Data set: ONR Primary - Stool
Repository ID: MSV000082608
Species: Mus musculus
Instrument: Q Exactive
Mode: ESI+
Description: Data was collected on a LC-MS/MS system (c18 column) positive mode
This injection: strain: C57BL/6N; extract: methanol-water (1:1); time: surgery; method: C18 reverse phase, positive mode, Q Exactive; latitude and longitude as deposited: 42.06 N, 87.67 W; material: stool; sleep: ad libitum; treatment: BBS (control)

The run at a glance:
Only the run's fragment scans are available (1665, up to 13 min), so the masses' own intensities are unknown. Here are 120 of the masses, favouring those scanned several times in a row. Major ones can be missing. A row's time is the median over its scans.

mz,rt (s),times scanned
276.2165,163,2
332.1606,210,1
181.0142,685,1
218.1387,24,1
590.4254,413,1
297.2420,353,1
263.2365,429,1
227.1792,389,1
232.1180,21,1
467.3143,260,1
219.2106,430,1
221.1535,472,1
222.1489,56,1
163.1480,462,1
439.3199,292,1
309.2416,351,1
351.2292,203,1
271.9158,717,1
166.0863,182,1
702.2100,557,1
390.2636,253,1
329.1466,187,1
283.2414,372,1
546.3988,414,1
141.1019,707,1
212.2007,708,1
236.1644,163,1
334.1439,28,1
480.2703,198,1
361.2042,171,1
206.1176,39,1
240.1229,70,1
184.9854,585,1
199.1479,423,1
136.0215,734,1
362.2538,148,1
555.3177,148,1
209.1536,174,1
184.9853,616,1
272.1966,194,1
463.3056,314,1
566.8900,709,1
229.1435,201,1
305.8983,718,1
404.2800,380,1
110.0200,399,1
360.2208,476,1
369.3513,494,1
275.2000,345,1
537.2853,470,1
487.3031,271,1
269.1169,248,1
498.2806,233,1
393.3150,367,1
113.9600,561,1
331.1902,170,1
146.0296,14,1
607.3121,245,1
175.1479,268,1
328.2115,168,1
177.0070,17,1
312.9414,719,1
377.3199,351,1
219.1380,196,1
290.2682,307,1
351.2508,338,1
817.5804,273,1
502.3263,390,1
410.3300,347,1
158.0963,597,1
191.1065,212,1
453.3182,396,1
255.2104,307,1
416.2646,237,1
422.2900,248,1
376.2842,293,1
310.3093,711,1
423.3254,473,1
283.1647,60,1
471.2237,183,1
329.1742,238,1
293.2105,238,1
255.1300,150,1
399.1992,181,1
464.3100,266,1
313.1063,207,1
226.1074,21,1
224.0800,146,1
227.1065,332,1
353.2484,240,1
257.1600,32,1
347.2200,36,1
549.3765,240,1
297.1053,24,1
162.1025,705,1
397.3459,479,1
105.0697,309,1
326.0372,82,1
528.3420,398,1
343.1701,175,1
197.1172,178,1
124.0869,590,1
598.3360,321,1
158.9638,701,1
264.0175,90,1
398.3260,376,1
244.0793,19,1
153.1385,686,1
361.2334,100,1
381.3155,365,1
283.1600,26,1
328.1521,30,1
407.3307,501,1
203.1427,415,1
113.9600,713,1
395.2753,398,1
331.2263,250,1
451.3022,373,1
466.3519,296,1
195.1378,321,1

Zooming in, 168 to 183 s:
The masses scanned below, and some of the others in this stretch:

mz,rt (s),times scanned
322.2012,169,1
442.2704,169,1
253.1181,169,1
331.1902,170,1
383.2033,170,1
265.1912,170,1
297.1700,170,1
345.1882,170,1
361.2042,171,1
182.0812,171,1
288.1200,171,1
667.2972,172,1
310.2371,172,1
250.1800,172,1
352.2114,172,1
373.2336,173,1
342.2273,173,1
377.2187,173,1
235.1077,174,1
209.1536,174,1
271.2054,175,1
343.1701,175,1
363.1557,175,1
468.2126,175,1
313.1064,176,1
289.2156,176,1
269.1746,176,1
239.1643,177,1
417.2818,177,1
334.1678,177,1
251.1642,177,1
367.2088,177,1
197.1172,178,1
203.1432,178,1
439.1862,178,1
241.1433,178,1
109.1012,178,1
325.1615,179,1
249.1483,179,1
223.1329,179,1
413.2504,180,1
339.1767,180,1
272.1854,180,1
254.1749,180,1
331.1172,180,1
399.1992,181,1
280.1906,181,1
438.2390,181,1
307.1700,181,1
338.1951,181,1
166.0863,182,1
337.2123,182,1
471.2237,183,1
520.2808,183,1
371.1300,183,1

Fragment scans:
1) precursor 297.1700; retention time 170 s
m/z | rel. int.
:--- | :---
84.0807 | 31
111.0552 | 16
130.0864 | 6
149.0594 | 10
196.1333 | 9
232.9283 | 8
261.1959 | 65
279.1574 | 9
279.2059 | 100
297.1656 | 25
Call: Fragments with one fitting formula: 130.0864 C6H12NO2+, 111.0552 C5H7N2O+, 84.0807 C5H10N+. Often a marker: 84.0807 (lysine or pipecolate immonium); isomers are possible.

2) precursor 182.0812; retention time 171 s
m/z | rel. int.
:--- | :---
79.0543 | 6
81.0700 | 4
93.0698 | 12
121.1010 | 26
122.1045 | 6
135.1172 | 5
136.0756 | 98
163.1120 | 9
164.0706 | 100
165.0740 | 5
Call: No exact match. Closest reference: 3,4-dihydroxyphenylglycol, OCC(O)c1ccc(O)c(O)c1 ([M+H-H2O]+ 153.0546), shifted by +29.0265 (+CH3N). That gives C9H12NO3+. The scaffold is a hypothesis.
Annotated peaks:
  164.0706 C9H10NO2+ (loss of H2O)
  136.0756 C8H10NO+ (loss of CH2O2)
  93.0698 C7H9+ (loss of C2H3NO3)
  81.0700 C6H9+ (loss of C3H3NO3)
  79.0543 C6H7+ (loss of C3H5NO3)

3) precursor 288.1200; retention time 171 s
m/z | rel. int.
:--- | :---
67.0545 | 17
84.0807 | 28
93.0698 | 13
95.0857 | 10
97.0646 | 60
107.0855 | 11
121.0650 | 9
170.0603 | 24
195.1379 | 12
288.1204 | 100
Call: Tentative composition C14H19NNaO4+. A better scan would help confirm this.
Annotated peaks:
  288.1204 precursor
  195.1379 C12H19O2+ (loss of C2NNaO2)
  170.0603 C11H8NO+
  121.0650 C8H9O+ (loss of C6H10NNaO3)
  107.0855 C8H11+ (loss of C6H8NNaO4)
  97.0646 C6H9O+ (loss of C8H10NNaO3)
  95.0857 C7H11+ (loss of C7H8NNaO4)
  93.0698 C7H9+ (loss of C7H10NNaO4)
  84.0807 C5H10N+
  67.0545 C5H7+
Chance of each structure for C14H19NO4 [M+Na]+:
  (4-nitrophenyl) octanoate, CCCCCCCC(=O)Oc1ccc([N+](=O)[O-])cc1: 0.18
  CNC(=O)CC(C(=O)O)c1ccc(OC(C)C)cc1: 0.04
  something else: 0.78

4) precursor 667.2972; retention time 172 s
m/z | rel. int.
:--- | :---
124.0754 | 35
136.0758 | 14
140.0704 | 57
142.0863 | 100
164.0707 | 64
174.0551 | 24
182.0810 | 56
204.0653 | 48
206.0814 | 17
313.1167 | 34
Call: Fragments with one fitting formula: 142.0863 C7H12NO2+, 140.0704 C7H10NO2+, 136.0758 C8H10NO+, 124.0754 C7H10NO+.

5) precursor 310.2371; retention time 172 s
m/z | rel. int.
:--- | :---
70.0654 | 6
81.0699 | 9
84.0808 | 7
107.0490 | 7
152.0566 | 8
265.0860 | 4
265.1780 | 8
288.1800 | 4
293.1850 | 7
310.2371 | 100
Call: Tentative composition C18H32NO3+.
Annotated peaks:
  310.2371 precursor
  107.0490 C7H7O+
  84.0808 C5H10N+
  81.0699 C6H9+
  70.0654 C4H8N+

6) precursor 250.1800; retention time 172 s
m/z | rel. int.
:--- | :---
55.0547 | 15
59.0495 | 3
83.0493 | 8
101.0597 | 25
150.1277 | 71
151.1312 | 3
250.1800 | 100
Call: The ion is C15H24NO2+.
Annotated peaks:
  250.1800 precursor
  150.1277 C10H16N+ (loss of C5H8O2)
  101.0597 C5H9O2+ (loss of C10H15N)
  83.0493 C5H7O+ (loss of C10H17NO)
  59.0495 C3H7O+ (loss of C12H17NO)
  55.0547 C4H7+ (loss of C11H17NO2)

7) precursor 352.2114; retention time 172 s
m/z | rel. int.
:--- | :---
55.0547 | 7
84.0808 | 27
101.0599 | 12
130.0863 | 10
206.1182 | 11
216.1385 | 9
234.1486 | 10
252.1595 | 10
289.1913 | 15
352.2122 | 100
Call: Fragments with one fitting formula: 130.0863 C6H12NO2+, 101.0599 C5H9O2+, 84.0808 C5H10N+, 55.0547 C4H7+. Often a marker: 84.0808 (lysine or pipecolate immonium); isomers are possible.

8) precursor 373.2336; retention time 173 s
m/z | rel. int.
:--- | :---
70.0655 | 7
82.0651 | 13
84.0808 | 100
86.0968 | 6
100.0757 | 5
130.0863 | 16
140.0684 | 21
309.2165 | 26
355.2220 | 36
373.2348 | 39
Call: C18H33N2O6+; most likely C18H32N2O6 as [M+H]+. No structure assigned.
Annotated peaks:
  373.2348 precursor
  355.2220 C18H31N2O5+ (loss of H2O)
  309.2165 C17H29N2O3+ (loss of CH2O2 + H2O)
  130.0863 C6H12NO2+
  100.0757 C5H10NO+
  86.0968 C5H12N+
  84.0808 C5H10N+
  82.0651 C5H8N+
  70.0655 C4H8N+

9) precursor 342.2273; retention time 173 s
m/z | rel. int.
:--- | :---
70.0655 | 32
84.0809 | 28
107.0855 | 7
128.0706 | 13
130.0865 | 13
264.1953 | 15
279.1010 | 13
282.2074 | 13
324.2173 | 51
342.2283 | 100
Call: The ion is C18H32NO5+.
Annotated peaks:
  342.2283 precursor
  324.2173 C18H30NO4+ (loss of H2O)
  282.2074 C16H28NO3+ (loss of C2H4O2)
  264.1953 C16H26NO2+ (loss of C2H6O3)
  130.0865 C6H12NO2+
  128.0706 C6H10NO2+
  107.0855 C8H11+
  84.0809 C5H10N+
  70.0655 C4H8N+

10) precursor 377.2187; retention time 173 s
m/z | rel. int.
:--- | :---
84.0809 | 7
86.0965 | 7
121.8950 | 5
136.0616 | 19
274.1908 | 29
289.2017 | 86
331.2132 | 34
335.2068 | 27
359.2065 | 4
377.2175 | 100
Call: Losses from the precursor: CH2O2 to 331.2132. Ranked ion formulas (unconfirmed): C19H29N4O4+ 0.52. If right, neutral C19H28N4O4, [M+H]+. Under C19H29N4O4+: fragment formulas: 359.2065 C19H27N4O3+, 335.2068 C17H27N4O3+, 331.2132 C18H27N4O2+, 289.2017 C16H25N4O+, 274.1908 C16H24N3O+, 86.0965 C5H12N+, 84.0809 C5H10N+.

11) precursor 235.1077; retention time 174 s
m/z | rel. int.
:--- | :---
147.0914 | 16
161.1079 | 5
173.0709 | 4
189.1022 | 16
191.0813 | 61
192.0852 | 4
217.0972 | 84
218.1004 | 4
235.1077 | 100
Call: Tentatively 4-(2-hydroxyethyl)-6,7-dimethyl-1H-quinoxaline-2,3-dione, Cc1cc2[nH]c(=O)c(=O)n(CCO)c2cc1C (C12H14N2O3, [M+H]+).
Annotated peaks:
  235.1077 precursor
  217.0972 C12H13N2O2+ (loss of H2O)
  191.0813 C10H11N2O2+ (loss of C2H4O)
  189.1022 C11H13N2O+ (loss of CH2O2)
  173.0709 C10H9N2O+ (loss of C2H6O2)
  161.1079 C10H13N2+ (loss of C2H2O3)
  147.0914 C9H11N2+ (loss of C3H4O3)
Chance of each structure for C12H14N2O3 [M+H]+:
  4-(2-hydroxyethyl)-6,7-dimethyl-1H-quinoxaline-2,3-dione, Cc1cc2[nH]c(=O)c(=O)n(CCO)c2cc1C: 0.56
  something else: 0.44

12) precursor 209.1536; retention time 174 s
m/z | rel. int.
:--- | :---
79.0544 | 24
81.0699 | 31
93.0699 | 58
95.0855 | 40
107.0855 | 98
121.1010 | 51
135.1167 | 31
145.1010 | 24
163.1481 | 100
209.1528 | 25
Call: The ion is C13H21O2+.
Annotated peaks:
  209.1528 precursor
  163.1481 C12H19+ (loss of CH2O2)
  145.1010 C11H13+
  135.1167 C10H15+ (loss of C3H6O2)
  121.1010 C9H13+ (loss of C4H8O2)
  107.0855 C8H11+ (loss of C5H10O2)
  95.0855 C7H11+ (loss of C6H10O2)
  93.0699 C7H9+ (loss of C6H12O2)
  81.0699 C6H9+ (loss of C7H12O2)
  79.0544 C6H7+ (loss of C7H14O2)

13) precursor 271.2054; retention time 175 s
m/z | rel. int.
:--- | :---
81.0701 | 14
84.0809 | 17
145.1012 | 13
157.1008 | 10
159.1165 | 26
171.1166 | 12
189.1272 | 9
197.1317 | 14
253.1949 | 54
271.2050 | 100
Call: Level 4: C19H27O+.
Annotated peaks:
  271.2050 precursor
  253.1949 C19H25+ (loss of H2O)
  197.1317 C15H17+ (loss of C4H10O)
  189.1272 C13H17O+ (loss of C6H10)
  171.1166 C13H15+ (loss of C6H12O)
  159.1165 C12H15+ (loss of C7H12O)
  157.1008 C12H13+ (loss of C7H14O)
  145.1012 C11H13+ (loss of C8H14O)
  81.0701 C6H9+ (loss of C13H18O)

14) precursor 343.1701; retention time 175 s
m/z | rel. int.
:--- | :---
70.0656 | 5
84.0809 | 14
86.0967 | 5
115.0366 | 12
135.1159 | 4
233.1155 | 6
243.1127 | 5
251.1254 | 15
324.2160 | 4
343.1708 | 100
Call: Fragments with one fitting formula: 86.0967 C5H12N+, 84.0809 C5H10N+, 70.0656 C4H8N+. Often a marker: 86.0967 (leucine or isoleucine immonium), 84.0809 (lysine or pipecolate immonium), 70.0656 (proline immonium); isomers are possible.

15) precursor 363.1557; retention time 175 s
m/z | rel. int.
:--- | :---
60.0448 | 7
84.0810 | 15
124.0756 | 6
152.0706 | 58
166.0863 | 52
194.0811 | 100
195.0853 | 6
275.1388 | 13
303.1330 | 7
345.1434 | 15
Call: C18H23N2O6+; most likely C18H22N2O6 as [M+H]+. No structure assigned.
Annotated peaks:
  345.1434 C18H21N2O5+ (loss of H2O)
  303.1330 C16H19N2O4+ (loss of C2H4O2)
  275.1388 C15H19N2O3+ (loss of C3H4O3)
  194.0811 C10H12NO3+ (loss of C8H11NO3)
  166.0863 C9H12NO2+ (loss of C9H11NO4)
  152.0706 C8H10NO2+
  124.0756 C7H10NO+
  84.0810 C5H10N+
  60.0448 C2H6NO+

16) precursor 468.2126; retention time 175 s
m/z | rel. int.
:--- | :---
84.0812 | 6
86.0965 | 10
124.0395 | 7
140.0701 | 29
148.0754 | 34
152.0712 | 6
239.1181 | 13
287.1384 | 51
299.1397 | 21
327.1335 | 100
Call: Ranked ion formulas (unconfirmed): C25H30N3O6+ 0.71. If right, neutral C25H29N3O6, [M+H]+. Under C25H30N3O6+: assigned product ions: 327.1335 C18H19N2O4+, 299.1397 C17H19N2O3+, 287.1384 C16H19N2O3+, 239.1181 C15H15N2O+, 152.0712 C8H10NO2+, 148.0754 C9H10NO+, 140.0701 C7H10NO2+, 124.0395 C6H6NO2+, 86.0965 C5H12N+, 84.0812 C5H10N+.

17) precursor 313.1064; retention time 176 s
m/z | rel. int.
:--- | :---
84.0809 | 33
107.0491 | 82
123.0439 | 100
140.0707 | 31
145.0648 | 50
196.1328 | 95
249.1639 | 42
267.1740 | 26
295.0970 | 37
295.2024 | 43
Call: Losses from the precursor: H2O to 295.0970. Fragments with one fitting formula: 140.0707 C7H10NO2+, 123.0439 C7H7O2+, 107.0491 C7H7O+, 84.0809 C5H10N+. Often a marker: 84.0809 (lysine or pipecolate immonium); isomers are possible.

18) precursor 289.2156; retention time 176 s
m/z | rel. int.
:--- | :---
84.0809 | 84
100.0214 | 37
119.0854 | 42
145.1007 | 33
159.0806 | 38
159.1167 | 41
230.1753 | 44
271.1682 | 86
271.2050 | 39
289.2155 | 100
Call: Losses from the precursor: H2O to 271.2050. Fragments with one fitting formula: 159.1167 C12H15+, 145.1007 C11H13+, 119.0854 C9H11+, 84.0809 C5H10N+. Often a marker: 84.0809 (lysine or pipecolate immonium); isomers are possible.

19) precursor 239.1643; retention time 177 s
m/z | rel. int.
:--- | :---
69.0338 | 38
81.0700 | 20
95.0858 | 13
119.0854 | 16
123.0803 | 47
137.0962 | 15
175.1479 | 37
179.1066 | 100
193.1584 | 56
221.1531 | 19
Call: C14H23O3+; most likely C14H22O3 as [M+H]+. No structure assigned.
Annotated peaks:
  221.1531 C14H21O2+ (loss of H2O)
  193.1584 C13H21O+ (loss of CH2O2)
  179.1066 C11H15O2+ (loss of C3H8O)
  175.1479 C13H19+ (loss of CH2O2 + H2O)
  137.0962 C9H13O+ (loss of C5H10O2)
  123.0803 C8H11O+ (loss of C6H12O2)
  119.0854 C9H11+ (loss of C5H12O3)
  95.0858 C7H11+ (loss of C7H12O3)
  81.0700 C6H9+ (loss of C8H14O3)
  69.0338 C4H5O+ (loss of C10H18O2)

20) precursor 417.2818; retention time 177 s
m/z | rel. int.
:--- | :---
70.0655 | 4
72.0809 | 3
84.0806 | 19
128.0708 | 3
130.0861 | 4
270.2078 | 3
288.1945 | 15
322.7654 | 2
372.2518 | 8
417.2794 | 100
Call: Fragments with one fitting formula: 130.0861 C6H12NO2+, 128.0708 C6H10NO2+, 84.0806 C5H10N+, 72.0809 C4H10N+, 70.0655 C4H8N+. Often a marker: 84.0806 (lysine or pipecolate immonium), 70.0655 (proline immonium); isomers are possible.

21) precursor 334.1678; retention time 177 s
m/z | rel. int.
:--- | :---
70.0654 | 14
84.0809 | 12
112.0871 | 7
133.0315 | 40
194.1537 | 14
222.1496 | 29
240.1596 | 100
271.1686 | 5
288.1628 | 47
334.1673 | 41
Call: C15H28NO5S+; most likely C15H27NO5S as [M+H]+. No structure assigned.
Annotated peaks:
  334.1673 precursor
  288.1628 C14H26NO3S+ (loss of CH2O2)
  240.1596 C13H22NO3+ (loss of C2H6O2S)
  222.1496 C13H20NO2+
  194.1537 C12H20NO+ (loss of C3H8O4S)
  133.0315 C5H9O2S+
  84.0809 C5H10N+
  70.0654 C4H8N+
Chance of each structure for C15H27NO5S [M+H]+:
  CSCCC(NC(=O)CCCCCCCCC(=O)O)C(=O)O (in silico): 0.20
  something else: 0.80

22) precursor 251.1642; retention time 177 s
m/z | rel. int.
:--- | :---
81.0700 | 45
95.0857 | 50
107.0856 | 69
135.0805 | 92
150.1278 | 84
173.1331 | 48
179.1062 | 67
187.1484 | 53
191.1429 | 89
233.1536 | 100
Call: Losses from the precursor: H2O to 233.1536, C2H4O2 to 191.1429, CH2O2 + H2O to 187.1484. Fragments with one fitting formula: 173.1331 C13H17+, 135.0805 C9H11O+, 107.0856 C8H11+, 95.0857 C7H11+, 81.0700 C6H9+.

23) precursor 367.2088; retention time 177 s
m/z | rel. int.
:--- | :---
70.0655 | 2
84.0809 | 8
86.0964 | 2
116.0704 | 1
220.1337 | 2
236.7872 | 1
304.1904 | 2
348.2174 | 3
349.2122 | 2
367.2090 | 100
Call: Fragments with one fitting formula: 116.0704 C5H10NO2+, 86.0964 C5H12N+, 84.0809 C5H10N+, 70.0655 C4H8N+. Often a marker: 86.0964 (leucine or isoleucine immonium), 84.0809 (lysine or pipecolate immonium), 70.0655 (proline immonium); isomers are possible.

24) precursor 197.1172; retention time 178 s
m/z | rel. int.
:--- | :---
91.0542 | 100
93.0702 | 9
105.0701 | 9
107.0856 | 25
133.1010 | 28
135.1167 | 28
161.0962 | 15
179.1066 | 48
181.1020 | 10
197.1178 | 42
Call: [M+H]+ of C11H16O3. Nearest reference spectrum Loliolide, CC1(C)CC(O)CC2(C)OC(=O)C=C12; the fit is partial, so an isomer is as likely.
Annotated peaks:
  197.1178 precursor
  179.1066 C11H15O2+ (loss of H2O)
  161.0962 C11H13O+ (loss of 2 H2O)
  135.1167 C10H15+ (loss of CH2O3)
  133.1010 C10H13+ (loss of CH2O2 + H2O)
  107.0856 C8H11+ (loss of C3H6O3)
  105.0701 C8H9+ (loss of C3H8O3)
  93.0702 C7H9+ (loss of C4H8O3)
  91.0542 C7H7+ (loss of C4H10O3)

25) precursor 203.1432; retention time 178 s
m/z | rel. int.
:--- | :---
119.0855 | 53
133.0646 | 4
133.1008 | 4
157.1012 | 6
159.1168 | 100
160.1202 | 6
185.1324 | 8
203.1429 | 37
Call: Elutes with scan 19, and together they fit one molecule, C14H22O3, as [M+H]+ there and [M+H-2H2O]+ here. The ion is then C14H19O+.
Annotated peaks:
  203.1429 precursor
  185.1324 C14H17+ (loss of H2O)
  159.1168 C12H15+ (loss of C2H4O)
  157.1012 C12H13+ (loss of C2H6O)
  133.1008 C10H13+ (loss of C4H6O)
  133.0646 C9H9O+ (loss of C5H10)
  119.0855 C9H11+ (loss of C5H8O)

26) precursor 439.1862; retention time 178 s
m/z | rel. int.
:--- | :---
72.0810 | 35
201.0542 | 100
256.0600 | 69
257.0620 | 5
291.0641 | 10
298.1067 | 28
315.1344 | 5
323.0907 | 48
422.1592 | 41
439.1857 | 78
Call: Tentative composition C24H27N2O6+.
Annotated peaks:
  439.1857 precursor
  422.1592 C24H24NO6+ (loss of NH3)
  323.0907 C19H15O5+ (loss of C5H12N2O)
  315.1344 C17H19N2O4+ (loss of C7H8O2)
  298.1067 C17H16NO4+ (loss of C7H11NO2)
  291.0641 C18H11O4+ (loss of C6H16N2O2)
  256.0600 C14H10NO4+ (loss of C10H17NO2)
  201.0542 C12H9O3+
  72.0810 C4H10N+

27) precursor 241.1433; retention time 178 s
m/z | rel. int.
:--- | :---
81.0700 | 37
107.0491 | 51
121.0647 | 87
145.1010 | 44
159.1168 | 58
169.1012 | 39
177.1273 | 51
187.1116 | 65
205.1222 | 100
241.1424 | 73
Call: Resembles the [M+H]+ spectrum of Isolactarorufin (CC1(C)CC2C(C1)C(C)(O)C13CC1(COC3=O)C2O, m/z 267.1591); the precursor differs by -C2H2. Ion C13H21O4+, neutral C13H20O4. The link is tentative.
Annotated peaks:
  241.1424 precursor
  205.1222 C13H17O2+ (loss of 2 H2O)
  187.1116 C13H15O+ (loss of 3 H2O)
  177.1273 C12H17O+ (loss of CH2O2 + H2O)
  169.1012 C13H13+
  159.1168 C12H15+
  145.1010 C11H13+
  121.0647 C8H9O+ (loss of C5H12O3)
  107.0491 C7H7O+ (loss of C6H14O3)
  81.0700 C6H9+ (loss of C7H12O4)

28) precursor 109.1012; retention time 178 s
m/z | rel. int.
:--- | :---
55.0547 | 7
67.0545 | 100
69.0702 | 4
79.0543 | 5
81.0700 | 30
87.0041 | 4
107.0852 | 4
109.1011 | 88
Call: The ion is C8H13+.
Annotated peaks:
  109.1011 precursor
  81.0700 C6H9+ (loss of C2H4)
  79.0543 C6H7+ (loss of C2H6)
  67.0545 C5H7+ (loss of C3H6)
  55.0547 C4H7+ (loss of C4H6)

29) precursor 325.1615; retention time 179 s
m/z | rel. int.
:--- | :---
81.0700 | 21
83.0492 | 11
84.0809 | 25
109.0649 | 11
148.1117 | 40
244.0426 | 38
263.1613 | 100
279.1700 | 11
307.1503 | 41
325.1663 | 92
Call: Losses from the precursor: H2O to 307.1503. Fragments with one fitting formula: 148.1117 C10H14N+, 109.0649 C7H9O+, 84.0809 C5H10N+, 83.0492 C5H7O+, 81.0700 C6H9+. Often a marker: 84.0809 (lysine or pipecolate immonium); isomers are possible.

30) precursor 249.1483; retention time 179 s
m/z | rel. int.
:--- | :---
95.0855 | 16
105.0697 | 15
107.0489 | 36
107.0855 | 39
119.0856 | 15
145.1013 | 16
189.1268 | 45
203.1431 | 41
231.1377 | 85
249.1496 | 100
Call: Losses from the precursor: H2O to 231.1377, CH2O2 to 203.1431, C2H4O2 to 189.1268. Fragments with one fitting formula: 145.1013 C11H13+, 119.0856 C9H11+, 107.0855 C8H11+, 107.0489 C7H7O+, 105.0697 C8H9+, 95.0855 C7H11+.

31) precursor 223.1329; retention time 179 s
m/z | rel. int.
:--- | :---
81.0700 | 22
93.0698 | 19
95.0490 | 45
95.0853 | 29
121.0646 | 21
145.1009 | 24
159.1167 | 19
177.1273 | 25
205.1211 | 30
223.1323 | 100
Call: Elutes with scan 27, and the two masses fit one molecule, C13H20O4, as [M+H]+ there and [M+H-H2O]+ here. Without that clue: Losses from the precursor: CH2O2 to 177.1273, CH2O2 + H2O to 159.1167. Fragments with one fitting formula: 159.1167 C12H15+, 145.1009 C11H13+, 121.0646 C8H9O+, 95.0853 C7H11+, 95.0490 C6H7O+, 93.0698 C7H9+, 81.0700 C6H9+.

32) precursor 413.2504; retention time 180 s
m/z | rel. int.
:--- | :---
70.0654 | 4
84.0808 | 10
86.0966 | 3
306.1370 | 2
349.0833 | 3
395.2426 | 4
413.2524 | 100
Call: Fragments with one fitting formula: 86.0966 C5H12N+, 84.0808 C5H10N+, 70.0654 C4H8N+. Often a marker: 86.0966 (leucine or isoleucine immonium), 84.0808 (lysine or pipecolate immonium), 70.0654 (proline immonium); isomers are possible.

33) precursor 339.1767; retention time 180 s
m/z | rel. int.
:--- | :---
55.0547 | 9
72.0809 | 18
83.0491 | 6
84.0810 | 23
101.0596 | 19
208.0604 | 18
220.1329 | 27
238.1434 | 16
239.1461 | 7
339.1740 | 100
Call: Fragments with one fitting formula: 101.0596 C5H9O2+, 84.0810 C5H10N+, 83.0491 C5H7O+, 72.0809 C4H10N+, 55.0547 C4H7+. Often a marker: 84.0810 (lysine or pipecolate immonium); isomers are possible.

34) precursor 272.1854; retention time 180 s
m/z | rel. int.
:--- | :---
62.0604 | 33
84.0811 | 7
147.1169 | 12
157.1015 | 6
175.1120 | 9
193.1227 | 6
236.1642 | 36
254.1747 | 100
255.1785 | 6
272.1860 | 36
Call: C14H26NO4+; most likely C14H25NO4 as [M+H]+. No structure assigned.
Annotated peaks:
  272.1860 precursor
  254.1747 C14H24NO3+ (loss of H2O)
  236.1642 C14H22NO2+ (loss of 2 H2O)
  193.1227 C12H17O2+
  175.1120 C12H15O+
  157.1015 C12H13+
  147.1169 C11H15+
  84.0811 C5H10N+ (loss of C9H16O4)
  62.0604 C2H8NO+

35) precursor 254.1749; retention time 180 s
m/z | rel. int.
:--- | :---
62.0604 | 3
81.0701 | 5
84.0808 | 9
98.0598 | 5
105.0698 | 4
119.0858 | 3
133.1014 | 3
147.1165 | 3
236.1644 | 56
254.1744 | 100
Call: Comes out with scan 34, and together they fit one molecule, C14H25NO4, as [M+H]+ there and [M+H-H2O]+ here. So this ion is probably C14H24NO3+.
Annotated peaks:
  254.1744 precursor
  236.1644 C14H22NO2+ (loss of H2O)
  147.1165 C11H15+ (loss of C3H9NO3)
  133.1014 C10H13+ (loss of C4H11NO3)
  119.0858 C9H11+ (loss of C5H13NO3)
  105.0698 C8H9+ (loss of C6H15NO3)
  98.0598 C5H8NO+ (loss of C9H16O2)
  84.0808 C5H10N+ (loss of C9H14O3)
  81.0701 C6H9+ (loss of C8H15NO3)
  62.0604 C2H8NO+ (loss of C12H16O2)

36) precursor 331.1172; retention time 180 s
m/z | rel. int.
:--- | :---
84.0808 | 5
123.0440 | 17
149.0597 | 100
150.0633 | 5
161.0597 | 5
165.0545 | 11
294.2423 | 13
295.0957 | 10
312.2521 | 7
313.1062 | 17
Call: C18H19O6+; most likely C18H18O6 as [M+H]+. No structure assigned.
Annotated peaks:
  313.1062 C18H17O5+ (loss of H2O)
  295.0957 C18H15O4+ (loss of 2 H2O)
  165.0545 C9H9O3+ (loss of C9H10O3)
  161.0597 C10H9O2+ (loss of C8H10O4)
  149.0597 C9H9O2+ (loss of C9H10O4)
  123.0440 C7H7O2+
Chance of each structure for C18H18O6 [M+H]+:
  3,4-bis[(3,4-dihydroxyphenyl)methyl]oxolan-2-one, O=C1OCC(Cc2ccc(O)c(O)c2)C1Cc1ccc(O)c(O)c1: 0.13
  O=C1OCC(Cc2cc(O)cc(O)c2)C1Cc1cc(O)cc(O)c1 (in silico): 0.06
  something else: 0.81

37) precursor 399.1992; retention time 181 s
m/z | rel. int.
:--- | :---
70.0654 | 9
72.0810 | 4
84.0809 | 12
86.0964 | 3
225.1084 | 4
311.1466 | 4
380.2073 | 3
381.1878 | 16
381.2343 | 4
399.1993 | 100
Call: Fragments with one fitting formula: 86.0964 C5H12N+, 84.0809 C5H10N+, 72.0810 C4H10N+, 70.0654 C4H8N+. Often a marker: 86.0964 (leucine or isoleucine immonium), 84.0809 (lysine or pipecolate immonium), 70.0654 (proline immonium); isomers are possible.

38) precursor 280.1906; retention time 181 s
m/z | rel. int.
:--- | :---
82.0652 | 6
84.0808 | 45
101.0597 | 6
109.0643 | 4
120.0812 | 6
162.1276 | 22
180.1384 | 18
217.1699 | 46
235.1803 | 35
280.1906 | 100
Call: The ion is C16H26NO3+. This ion alone may not settle the call.
Annotated peaks:
  280.1906 precursor
  180.1384 C11H18NO+ (loss of C5H8O2)
  162.1276 C11H16N+ (loss of C5H10O3)
  120.0812 C8H10N+ (loss of C8H16O3)
  109.0643 C7H9O+ (loss of C9H17NO2)
  101.0597 C5H9O2+ (loss of C11H17NO)
  84.0808 C5H10N+ (loss of C11H16O3)
  82.0652 C5H8N+ (loss of C11H18O3)

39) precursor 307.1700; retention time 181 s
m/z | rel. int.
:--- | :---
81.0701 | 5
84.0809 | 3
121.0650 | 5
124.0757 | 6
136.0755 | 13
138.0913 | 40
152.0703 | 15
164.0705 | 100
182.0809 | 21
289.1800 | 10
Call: Fragments with one fitting formula: 121.0650 C8H9O+, 81.0701 C6H9+.

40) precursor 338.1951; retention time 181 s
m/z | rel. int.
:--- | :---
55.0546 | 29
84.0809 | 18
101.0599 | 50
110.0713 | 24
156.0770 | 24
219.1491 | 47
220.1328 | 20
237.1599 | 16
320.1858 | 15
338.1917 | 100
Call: Losses from the precursor: H2O to 320.1858. Fragments with one fitting formula: 110.0713 C5H8N3+, 101.0599 C5H9O2+, 84.0809 C5H10N+, 55.0546 C4H7+. Often a marker: 110.0713 (histidine immonium), 84.0809 (lysine or pipecolate immonium); isomers are possible.

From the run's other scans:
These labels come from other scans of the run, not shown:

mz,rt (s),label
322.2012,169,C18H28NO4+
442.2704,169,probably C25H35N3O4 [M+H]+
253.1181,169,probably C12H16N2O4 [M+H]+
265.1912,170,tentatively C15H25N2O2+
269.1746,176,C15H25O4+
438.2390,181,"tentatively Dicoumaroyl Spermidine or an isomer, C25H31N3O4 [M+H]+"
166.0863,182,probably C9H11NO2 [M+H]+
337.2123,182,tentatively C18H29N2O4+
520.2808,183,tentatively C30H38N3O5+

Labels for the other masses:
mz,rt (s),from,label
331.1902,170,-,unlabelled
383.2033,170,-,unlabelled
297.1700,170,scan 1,unlabelled
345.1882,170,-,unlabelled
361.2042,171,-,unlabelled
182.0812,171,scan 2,C9H12NO3+
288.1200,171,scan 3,tentatively C14H19NNaO4+
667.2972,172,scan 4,unlabelled
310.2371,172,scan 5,tentatively C18H32NO3+
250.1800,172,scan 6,C15H24NO2+
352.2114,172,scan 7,unlabelled
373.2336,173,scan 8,probably C18H32N2O6 [M+H]+
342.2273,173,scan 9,C18H32NO5+
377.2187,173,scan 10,unlabelled
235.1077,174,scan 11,"tentatively 4-(2-hydroxyethyl)-6,7-dimethyl-1H-quinoxaline-2,3-dione, C12H14N2O3 [M+H]+"
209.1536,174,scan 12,C13H21O2+
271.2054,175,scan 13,C19H27O+
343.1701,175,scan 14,unlabelled
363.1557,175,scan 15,probably C18H22N2O6 [M+H]+
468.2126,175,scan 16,unlabelled
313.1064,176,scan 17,unlabelled
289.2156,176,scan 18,unlabelled
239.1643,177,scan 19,probably C14H22O3 [M+H]+
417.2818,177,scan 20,unlabelled
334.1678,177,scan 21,probably C15H27NO5S [M+H]+
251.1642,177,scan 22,unlabelled
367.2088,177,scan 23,unlabelled
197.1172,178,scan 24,"tentatively Loliolide or an isomer, C11H16O3 [M+H]+"
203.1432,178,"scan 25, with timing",probably [M+H-2H2O]+ of the molecule that gives 239.1643 (C14H22O3)
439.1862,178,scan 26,tentatively C24H27N2O6+
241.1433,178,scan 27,probably C13H20O4 [M+H]+
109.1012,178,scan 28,C8H13+
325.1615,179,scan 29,unlabelled
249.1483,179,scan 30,unlabelled
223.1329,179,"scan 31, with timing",probably [M+H-H2O]+ of the molecule that gives 241.1433 (C13H20O4)
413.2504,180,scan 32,unlabelled
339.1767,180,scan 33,unlabelled
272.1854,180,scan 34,probably C14H25NO4 [M+H]+
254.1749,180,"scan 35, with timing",probably [M+H-H2O]+ of the molecule that gives 272.1854 (C14H25NO4)
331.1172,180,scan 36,probably C18H18O6 [M+H]+
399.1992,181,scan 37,unlabelled
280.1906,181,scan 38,probably C16H26NO3+
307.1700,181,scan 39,unlabelled
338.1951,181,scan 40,unlabelled
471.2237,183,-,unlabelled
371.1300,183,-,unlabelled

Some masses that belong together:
- At 177 s, 2 masses probably come from one molecule, C14H22O3: 239.1643 [M+H]+ and 203.1432 [M+H-2H2O]+.
- At 178 s, 2 masses probably come from one molecule, C13H20O4: 241.1433 [M+H]+ and 223.1329 [M+H-H2O]+.
- At 180 s, 2 masses probably come from one molecule, C14H25NO4: 272.1854 [M+H]+ and 254.1749 [M+H-H2O]+.